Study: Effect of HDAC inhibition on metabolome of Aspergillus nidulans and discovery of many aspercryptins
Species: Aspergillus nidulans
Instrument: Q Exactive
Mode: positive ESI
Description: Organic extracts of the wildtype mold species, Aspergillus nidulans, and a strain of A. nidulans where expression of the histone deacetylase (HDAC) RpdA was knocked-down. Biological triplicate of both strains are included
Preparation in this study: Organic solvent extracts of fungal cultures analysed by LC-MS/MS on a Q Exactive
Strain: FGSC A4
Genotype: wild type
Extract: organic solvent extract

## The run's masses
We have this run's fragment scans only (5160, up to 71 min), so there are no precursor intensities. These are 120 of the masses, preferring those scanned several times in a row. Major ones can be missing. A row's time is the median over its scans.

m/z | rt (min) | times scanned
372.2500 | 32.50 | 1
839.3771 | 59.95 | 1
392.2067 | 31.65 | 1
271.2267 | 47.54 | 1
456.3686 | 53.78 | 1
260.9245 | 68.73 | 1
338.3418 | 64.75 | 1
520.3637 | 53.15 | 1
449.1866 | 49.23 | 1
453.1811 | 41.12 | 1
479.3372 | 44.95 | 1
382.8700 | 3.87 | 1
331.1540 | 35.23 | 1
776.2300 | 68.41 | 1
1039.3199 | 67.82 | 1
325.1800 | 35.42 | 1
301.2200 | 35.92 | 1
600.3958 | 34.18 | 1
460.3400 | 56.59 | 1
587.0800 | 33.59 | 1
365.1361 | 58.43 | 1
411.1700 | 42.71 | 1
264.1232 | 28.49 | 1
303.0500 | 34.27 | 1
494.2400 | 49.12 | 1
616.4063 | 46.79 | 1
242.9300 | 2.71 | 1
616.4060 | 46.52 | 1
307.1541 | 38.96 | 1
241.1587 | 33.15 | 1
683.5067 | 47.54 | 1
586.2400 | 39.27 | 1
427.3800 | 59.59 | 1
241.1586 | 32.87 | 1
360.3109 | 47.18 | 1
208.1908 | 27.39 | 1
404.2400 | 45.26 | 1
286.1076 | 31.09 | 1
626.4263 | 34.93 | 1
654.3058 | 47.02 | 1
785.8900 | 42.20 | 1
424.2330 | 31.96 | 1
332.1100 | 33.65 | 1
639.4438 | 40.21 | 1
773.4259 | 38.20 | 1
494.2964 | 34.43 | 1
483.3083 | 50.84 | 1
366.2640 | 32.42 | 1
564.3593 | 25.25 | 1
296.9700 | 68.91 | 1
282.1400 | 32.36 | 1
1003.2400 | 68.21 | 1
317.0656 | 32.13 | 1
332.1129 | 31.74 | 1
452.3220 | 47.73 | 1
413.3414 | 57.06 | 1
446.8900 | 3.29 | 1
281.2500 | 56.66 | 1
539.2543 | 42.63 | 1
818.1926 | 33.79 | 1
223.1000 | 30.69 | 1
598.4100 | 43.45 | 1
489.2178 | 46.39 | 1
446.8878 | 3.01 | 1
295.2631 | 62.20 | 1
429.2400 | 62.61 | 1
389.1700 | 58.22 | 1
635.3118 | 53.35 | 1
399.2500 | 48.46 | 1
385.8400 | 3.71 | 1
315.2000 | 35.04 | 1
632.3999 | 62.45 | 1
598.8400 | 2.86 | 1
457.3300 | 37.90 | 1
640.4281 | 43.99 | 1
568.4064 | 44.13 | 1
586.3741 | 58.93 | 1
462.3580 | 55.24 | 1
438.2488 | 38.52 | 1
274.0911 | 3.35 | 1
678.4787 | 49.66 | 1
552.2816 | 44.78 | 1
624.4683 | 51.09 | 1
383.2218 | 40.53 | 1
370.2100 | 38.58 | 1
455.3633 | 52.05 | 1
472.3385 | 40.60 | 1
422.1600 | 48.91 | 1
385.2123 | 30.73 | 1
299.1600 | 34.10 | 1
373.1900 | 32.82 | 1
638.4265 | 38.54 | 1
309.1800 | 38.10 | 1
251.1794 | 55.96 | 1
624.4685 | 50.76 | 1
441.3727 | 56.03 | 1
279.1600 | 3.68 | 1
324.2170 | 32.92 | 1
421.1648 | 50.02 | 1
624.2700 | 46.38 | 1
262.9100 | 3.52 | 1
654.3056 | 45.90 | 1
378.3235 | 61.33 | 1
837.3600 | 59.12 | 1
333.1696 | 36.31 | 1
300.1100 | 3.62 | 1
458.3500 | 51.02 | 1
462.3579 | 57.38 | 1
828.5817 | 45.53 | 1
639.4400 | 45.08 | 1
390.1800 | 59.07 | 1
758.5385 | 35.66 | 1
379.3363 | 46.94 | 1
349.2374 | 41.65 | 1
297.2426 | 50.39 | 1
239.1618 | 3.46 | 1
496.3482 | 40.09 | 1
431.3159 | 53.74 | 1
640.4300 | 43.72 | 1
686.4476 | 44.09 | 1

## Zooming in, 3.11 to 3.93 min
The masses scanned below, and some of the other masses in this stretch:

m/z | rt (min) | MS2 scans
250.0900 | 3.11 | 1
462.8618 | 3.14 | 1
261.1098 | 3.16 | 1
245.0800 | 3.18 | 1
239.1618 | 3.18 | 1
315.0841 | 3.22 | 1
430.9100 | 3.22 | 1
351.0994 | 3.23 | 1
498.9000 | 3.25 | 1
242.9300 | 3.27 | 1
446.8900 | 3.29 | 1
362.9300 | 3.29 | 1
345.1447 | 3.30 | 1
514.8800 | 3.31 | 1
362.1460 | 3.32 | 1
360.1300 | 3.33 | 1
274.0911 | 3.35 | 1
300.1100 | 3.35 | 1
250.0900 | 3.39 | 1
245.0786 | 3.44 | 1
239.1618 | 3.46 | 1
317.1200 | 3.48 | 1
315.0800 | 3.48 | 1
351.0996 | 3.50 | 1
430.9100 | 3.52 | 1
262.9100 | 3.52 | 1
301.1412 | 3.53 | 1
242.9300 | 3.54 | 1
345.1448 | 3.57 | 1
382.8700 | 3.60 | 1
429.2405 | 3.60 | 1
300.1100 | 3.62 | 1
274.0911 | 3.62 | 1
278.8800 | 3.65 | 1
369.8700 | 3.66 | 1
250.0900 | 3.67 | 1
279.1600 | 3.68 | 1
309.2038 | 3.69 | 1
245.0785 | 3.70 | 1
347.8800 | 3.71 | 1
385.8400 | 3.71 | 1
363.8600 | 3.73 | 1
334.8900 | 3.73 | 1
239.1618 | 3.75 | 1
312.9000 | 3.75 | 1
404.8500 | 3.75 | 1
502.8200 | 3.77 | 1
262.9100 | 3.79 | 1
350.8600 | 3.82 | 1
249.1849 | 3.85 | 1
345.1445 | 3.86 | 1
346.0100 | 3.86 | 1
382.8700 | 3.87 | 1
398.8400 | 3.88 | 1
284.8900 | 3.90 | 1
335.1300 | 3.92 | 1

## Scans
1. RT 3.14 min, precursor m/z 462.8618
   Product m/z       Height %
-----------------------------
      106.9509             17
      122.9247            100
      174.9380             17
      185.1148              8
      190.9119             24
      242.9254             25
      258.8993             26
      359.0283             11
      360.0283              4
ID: Reads as inorganic or metal-containing ion.

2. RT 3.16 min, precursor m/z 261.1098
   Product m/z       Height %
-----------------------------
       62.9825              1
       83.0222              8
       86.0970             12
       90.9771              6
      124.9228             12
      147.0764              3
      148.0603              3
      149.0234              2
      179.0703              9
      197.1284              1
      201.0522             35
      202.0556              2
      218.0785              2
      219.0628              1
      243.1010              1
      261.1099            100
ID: By mass alone: 147.0764 C5H11N2O3+, 86.0970 C5H12N+. Formula: undetermined. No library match.

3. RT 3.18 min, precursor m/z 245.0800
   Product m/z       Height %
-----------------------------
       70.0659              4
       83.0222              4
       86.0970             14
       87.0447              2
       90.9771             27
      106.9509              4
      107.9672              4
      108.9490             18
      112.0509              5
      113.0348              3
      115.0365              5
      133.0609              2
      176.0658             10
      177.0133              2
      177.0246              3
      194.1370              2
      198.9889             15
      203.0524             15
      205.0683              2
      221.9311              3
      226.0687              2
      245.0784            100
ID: By mass alone: 113.0348 C4H5N2O2+, 112.0509 C4H6N3O+, 87.0447 C4H7O2+, 86.0970 C5H12N+, 70.0659 C4H8N+. Formula: undetermined. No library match.

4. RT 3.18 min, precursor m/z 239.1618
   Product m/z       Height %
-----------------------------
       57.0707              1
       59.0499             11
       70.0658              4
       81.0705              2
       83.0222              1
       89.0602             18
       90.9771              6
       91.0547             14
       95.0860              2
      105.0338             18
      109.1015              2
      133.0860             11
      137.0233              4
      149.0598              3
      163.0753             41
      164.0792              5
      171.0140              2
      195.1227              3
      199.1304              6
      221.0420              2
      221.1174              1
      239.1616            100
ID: By mass alone: 89.0602 C4H9O2+, 59.0499 C3H7O+. Formula: undetermined. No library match.

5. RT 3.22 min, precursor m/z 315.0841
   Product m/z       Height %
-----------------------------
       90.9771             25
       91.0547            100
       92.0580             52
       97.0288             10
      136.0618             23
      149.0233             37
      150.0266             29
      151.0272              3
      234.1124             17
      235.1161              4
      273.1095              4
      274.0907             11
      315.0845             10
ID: Ion formula probably C15H16NaO6+.

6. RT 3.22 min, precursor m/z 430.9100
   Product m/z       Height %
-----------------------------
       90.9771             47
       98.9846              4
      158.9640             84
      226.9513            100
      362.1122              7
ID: Reads as salt cluster ion.

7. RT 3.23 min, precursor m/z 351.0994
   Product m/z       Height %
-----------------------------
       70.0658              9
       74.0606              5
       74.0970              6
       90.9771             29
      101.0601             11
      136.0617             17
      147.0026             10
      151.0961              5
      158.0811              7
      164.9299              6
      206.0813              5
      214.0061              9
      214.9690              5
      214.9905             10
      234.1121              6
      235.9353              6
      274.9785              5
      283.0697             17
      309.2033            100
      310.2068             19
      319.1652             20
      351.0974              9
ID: Ion formula probably C19H20KO4+. Another ion of the same compound would help confirm this. Much of the strong signal is not assigned to this ion.

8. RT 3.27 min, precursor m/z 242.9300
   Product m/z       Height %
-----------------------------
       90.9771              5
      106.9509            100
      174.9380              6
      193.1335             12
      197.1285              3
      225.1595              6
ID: Reads as inorganic or metal-containing ion.

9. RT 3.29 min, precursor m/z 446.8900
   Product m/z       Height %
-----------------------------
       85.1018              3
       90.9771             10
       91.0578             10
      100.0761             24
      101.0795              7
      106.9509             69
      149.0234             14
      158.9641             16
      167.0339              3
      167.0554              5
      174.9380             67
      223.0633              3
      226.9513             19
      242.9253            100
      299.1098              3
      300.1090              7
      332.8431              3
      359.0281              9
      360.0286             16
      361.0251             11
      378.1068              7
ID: Reads as inorganic or metal-containing ion.

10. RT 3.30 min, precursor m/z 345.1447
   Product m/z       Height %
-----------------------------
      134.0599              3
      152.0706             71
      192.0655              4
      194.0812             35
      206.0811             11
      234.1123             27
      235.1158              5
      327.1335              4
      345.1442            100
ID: The ion is C18H21N2O5+.
Assigned peaks:
  345.1442 = precursor
  327.1335 = C18H19N2O4+ (loss of H2O)
  234.1123 = C13H16NO3+ (loss of C5H5NO2)
  206.0811 = C11H12NO3+ (loss of C7H9NO2)
  194.0812 = C10H12NO3+ (loss of C8H9NO2)
  192.0655 = C10H10NO3+ (loss of C8H11NO2)
  152.0706 = C8H10NO2+ (loss of C10H11NO3)

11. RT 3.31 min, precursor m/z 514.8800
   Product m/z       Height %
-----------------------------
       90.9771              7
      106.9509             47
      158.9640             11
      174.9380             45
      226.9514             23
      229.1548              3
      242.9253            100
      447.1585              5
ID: Reads as inorganic or metal-containing ion.

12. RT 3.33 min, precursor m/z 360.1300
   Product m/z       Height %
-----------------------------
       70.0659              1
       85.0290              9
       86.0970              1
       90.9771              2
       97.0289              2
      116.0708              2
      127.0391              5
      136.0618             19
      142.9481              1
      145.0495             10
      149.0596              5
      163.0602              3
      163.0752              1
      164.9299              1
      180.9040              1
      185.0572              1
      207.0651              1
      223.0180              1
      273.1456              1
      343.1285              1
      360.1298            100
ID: By mass alone: 127.0391 C6H7O3+, 116.0708 C5H10NO2+, 97.0289 C5H5O2+, 86.0970 C5H12N+, 85.0290 C4H5O2+, 70.0659 C4H8N+. Formula: undetermined. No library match.

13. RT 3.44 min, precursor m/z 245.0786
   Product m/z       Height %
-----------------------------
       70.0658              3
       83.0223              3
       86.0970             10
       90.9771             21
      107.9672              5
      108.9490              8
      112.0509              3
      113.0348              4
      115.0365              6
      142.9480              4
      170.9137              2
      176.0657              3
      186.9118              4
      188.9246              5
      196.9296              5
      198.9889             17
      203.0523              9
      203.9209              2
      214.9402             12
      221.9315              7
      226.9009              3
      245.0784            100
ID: By mass alone: 113.0348 C4H5N2O2+, 112.0509 C4H6N3O+, 86.0970 C5H12N+, 70.0658 C4H8N+. Formula: undetermined. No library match.

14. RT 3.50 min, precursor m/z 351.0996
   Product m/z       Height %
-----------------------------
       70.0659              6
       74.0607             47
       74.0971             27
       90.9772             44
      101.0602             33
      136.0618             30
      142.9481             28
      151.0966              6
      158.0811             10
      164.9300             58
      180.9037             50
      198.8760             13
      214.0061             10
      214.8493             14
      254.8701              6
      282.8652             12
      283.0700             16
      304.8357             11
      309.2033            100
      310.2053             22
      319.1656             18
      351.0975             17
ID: By mass alone: 101.0602 C5H9O2+, 74.0971 C4H12N+, 74.0607 C3H8NO+, 70.0659 C4H8N+. Formula: undetermined. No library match.

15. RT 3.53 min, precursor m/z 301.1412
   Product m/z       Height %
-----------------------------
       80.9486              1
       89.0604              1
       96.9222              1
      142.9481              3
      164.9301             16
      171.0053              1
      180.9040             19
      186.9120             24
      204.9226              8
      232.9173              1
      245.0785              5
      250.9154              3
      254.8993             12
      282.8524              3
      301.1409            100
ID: The ion is C16H22NaO4+. Another ion of the same compound would help confirm this.

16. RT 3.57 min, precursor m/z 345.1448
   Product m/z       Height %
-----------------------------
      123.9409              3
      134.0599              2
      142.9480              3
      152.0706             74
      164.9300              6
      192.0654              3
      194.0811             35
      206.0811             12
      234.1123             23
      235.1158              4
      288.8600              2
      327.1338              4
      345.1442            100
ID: The ion is C18H21N2O5+.
Assigned peaks:
  345.1442 = precursor
  327.1338 = C18H19N2O4+ (loss of H2O)
  234.1123 = C13H16NO3+ (loss of C5H5NO2)
  206.0811 = C11H12NO3+ (loss of C7H9NO2)
  194.0811 = C10H12NO3+ (loss of C8H9NO2)
  192.0654 = C10H10NO3+ (loss of C8H11NO2)
  152.0706 = C8H10NO2+ (loss of C10H11NO3)

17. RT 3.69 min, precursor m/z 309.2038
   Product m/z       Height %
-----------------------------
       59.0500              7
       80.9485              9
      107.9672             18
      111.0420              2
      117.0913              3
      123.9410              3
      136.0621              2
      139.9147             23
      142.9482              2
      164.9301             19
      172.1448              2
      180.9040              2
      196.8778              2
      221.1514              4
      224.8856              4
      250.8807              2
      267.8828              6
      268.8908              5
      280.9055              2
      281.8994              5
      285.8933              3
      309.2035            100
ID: By mass alone: 172.1448 C8H18N3O+, 136.0621 C5H6N5+, 117.0913 C6H13O2+, 59.0500 C3H7O+. Formula: undetermined. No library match.

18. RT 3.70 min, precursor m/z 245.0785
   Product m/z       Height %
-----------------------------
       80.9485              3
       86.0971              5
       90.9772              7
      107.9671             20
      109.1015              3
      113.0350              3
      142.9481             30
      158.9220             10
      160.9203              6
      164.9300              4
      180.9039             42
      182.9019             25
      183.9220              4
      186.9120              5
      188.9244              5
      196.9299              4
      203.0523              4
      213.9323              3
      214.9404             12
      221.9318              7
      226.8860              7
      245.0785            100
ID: By mass alone: 113.0350 C4H5N2O2+, 109.1015 C8H13+, 86.0971 C5H12N+. Formula: undetermined. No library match.

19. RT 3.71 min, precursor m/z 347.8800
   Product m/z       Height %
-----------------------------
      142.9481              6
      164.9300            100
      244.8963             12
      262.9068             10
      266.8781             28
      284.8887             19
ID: Reads as inorganic or metal-containing ion.

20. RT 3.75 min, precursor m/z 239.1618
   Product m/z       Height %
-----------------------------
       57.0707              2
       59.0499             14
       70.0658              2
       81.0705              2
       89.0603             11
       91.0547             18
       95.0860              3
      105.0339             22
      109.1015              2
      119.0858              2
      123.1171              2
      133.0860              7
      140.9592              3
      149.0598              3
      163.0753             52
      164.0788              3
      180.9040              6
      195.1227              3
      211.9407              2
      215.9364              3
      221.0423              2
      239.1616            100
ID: Ion C12H24NaO3+, likely [M+Na]+ of C12H24O3; structure open.

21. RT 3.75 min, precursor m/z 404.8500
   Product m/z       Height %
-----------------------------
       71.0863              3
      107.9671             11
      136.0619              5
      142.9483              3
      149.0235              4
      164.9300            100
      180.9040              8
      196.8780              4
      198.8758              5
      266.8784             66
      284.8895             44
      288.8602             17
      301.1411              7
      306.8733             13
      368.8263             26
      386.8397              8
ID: Reads as inorganic or metal-containing ion.

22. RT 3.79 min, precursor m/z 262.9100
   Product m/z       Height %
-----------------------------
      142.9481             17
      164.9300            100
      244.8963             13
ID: Reads as inorganic or metal-containing ion.

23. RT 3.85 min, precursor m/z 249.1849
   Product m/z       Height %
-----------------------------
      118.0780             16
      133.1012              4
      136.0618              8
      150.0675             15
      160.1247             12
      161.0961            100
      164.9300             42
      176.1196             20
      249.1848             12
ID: Ion C16H25O2+, likely [M+H]+ of C16H24O2; structure open.
Assigned peaks:
  249.1848 = precursor
  176.1196 = C12H16O+•
  161.0961 = C11H13O+ (loss of C5H12O)
  160.1247 = C12H16+•
  150.0675 = C9H10O2+•
  118.0780 = C9H10+•

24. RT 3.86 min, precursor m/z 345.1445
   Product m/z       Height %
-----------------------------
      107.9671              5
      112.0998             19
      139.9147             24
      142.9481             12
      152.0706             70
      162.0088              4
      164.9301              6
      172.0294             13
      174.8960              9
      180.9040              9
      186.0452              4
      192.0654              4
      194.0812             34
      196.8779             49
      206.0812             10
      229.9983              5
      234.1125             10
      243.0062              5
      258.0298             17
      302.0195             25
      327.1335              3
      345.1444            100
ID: Ion C18H21N2O5+, likely [M+H]+ of C18H20N2O5; structure open.

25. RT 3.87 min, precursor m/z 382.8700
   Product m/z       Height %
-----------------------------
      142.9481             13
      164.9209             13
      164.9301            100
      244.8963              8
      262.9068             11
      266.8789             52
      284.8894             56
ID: Reads as inorganic or metal-containing ion.

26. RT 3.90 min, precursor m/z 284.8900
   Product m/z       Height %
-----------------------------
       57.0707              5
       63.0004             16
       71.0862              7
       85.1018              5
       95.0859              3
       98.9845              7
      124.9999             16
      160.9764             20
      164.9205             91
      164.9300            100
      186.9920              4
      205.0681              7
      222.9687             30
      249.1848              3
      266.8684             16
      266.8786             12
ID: Reads as inorganic or metal-containing ion.

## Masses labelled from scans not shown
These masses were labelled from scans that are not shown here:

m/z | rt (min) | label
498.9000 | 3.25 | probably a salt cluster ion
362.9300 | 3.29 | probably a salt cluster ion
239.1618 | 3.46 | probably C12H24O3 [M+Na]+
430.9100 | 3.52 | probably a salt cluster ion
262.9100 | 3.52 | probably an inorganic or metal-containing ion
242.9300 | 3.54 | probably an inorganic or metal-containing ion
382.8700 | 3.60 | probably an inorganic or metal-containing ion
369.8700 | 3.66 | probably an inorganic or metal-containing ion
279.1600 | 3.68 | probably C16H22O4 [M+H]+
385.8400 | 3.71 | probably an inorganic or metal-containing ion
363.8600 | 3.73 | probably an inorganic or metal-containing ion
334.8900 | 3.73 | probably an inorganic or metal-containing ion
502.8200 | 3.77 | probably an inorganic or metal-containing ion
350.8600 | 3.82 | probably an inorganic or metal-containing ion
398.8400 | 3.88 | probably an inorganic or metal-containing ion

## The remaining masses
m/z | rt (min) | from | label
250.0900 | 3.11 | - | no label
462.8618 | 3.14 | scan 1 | probably an inorganic or metal-containing ion
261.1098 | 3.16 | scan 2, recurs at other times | no label (perhaps background, or a peak's tail)
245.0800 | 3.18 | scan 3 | no label
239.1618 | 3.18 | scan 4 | no label
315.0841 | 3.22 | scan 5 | tentatively C15H16NaO6+
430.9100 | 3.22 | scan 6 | probably a salt cluster ion
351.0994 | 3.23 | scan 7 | tentatively C19H20KO4+ (the spectrum may be mixed)
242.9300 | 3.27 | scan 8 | probably an inorganic or metal-containing ion
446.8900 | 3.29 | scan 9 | probably an inorganic or metal-containing ion
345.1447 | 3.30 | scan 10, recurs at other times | C18H21N2O5+ (perhaps background, or a peak's tail)
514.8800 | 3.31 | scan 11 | probably an inorganic or metal-containing ion
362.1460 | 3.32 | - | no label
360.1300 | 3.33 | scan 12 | no label
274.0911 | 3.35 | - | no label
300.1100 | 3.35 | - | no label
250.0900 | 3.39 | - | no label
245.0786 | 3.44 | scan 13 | no label
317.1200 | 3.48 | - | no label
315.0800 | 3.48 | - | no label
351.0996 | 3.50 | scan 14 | no label
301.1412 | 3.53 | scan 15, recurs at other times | probably C16H22NaO4+ (perhaps background, or a peak's tail)
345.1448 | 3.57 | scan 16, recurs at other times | C18H21N2O5+ (perhaps background, or a peak's tail)
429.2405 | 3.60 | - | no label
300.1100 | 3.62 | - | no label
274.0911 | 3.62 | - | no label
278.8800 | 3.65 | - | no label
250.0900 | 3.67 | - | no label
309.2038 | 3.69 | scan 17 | no label
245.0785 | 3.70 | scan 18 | no label
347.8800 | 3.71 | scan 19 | probably an inorganic or metal-containing ion
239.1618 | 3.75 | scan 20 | probably C12H24O3 [M+Na]+
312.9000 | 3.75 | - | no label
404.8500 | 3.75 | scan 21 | probably an inorganic or metal-containing ion
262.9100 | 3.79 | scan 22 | probably an inorganic or metal-containing ion
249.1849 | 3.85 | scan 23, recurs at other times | probably C16H24O2 [M+H]+ (perhaps background, or a peak's tail)
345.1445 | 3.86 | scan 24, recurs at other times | probably C18H20N2O5 [M+H]+ (perhaps background, or a peak's tail)
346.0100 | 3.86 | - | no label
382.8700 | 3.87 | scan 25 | probably an inorganic or metal-containing ion
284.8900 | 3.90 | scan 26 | probably an inorganic or metal-containing ion
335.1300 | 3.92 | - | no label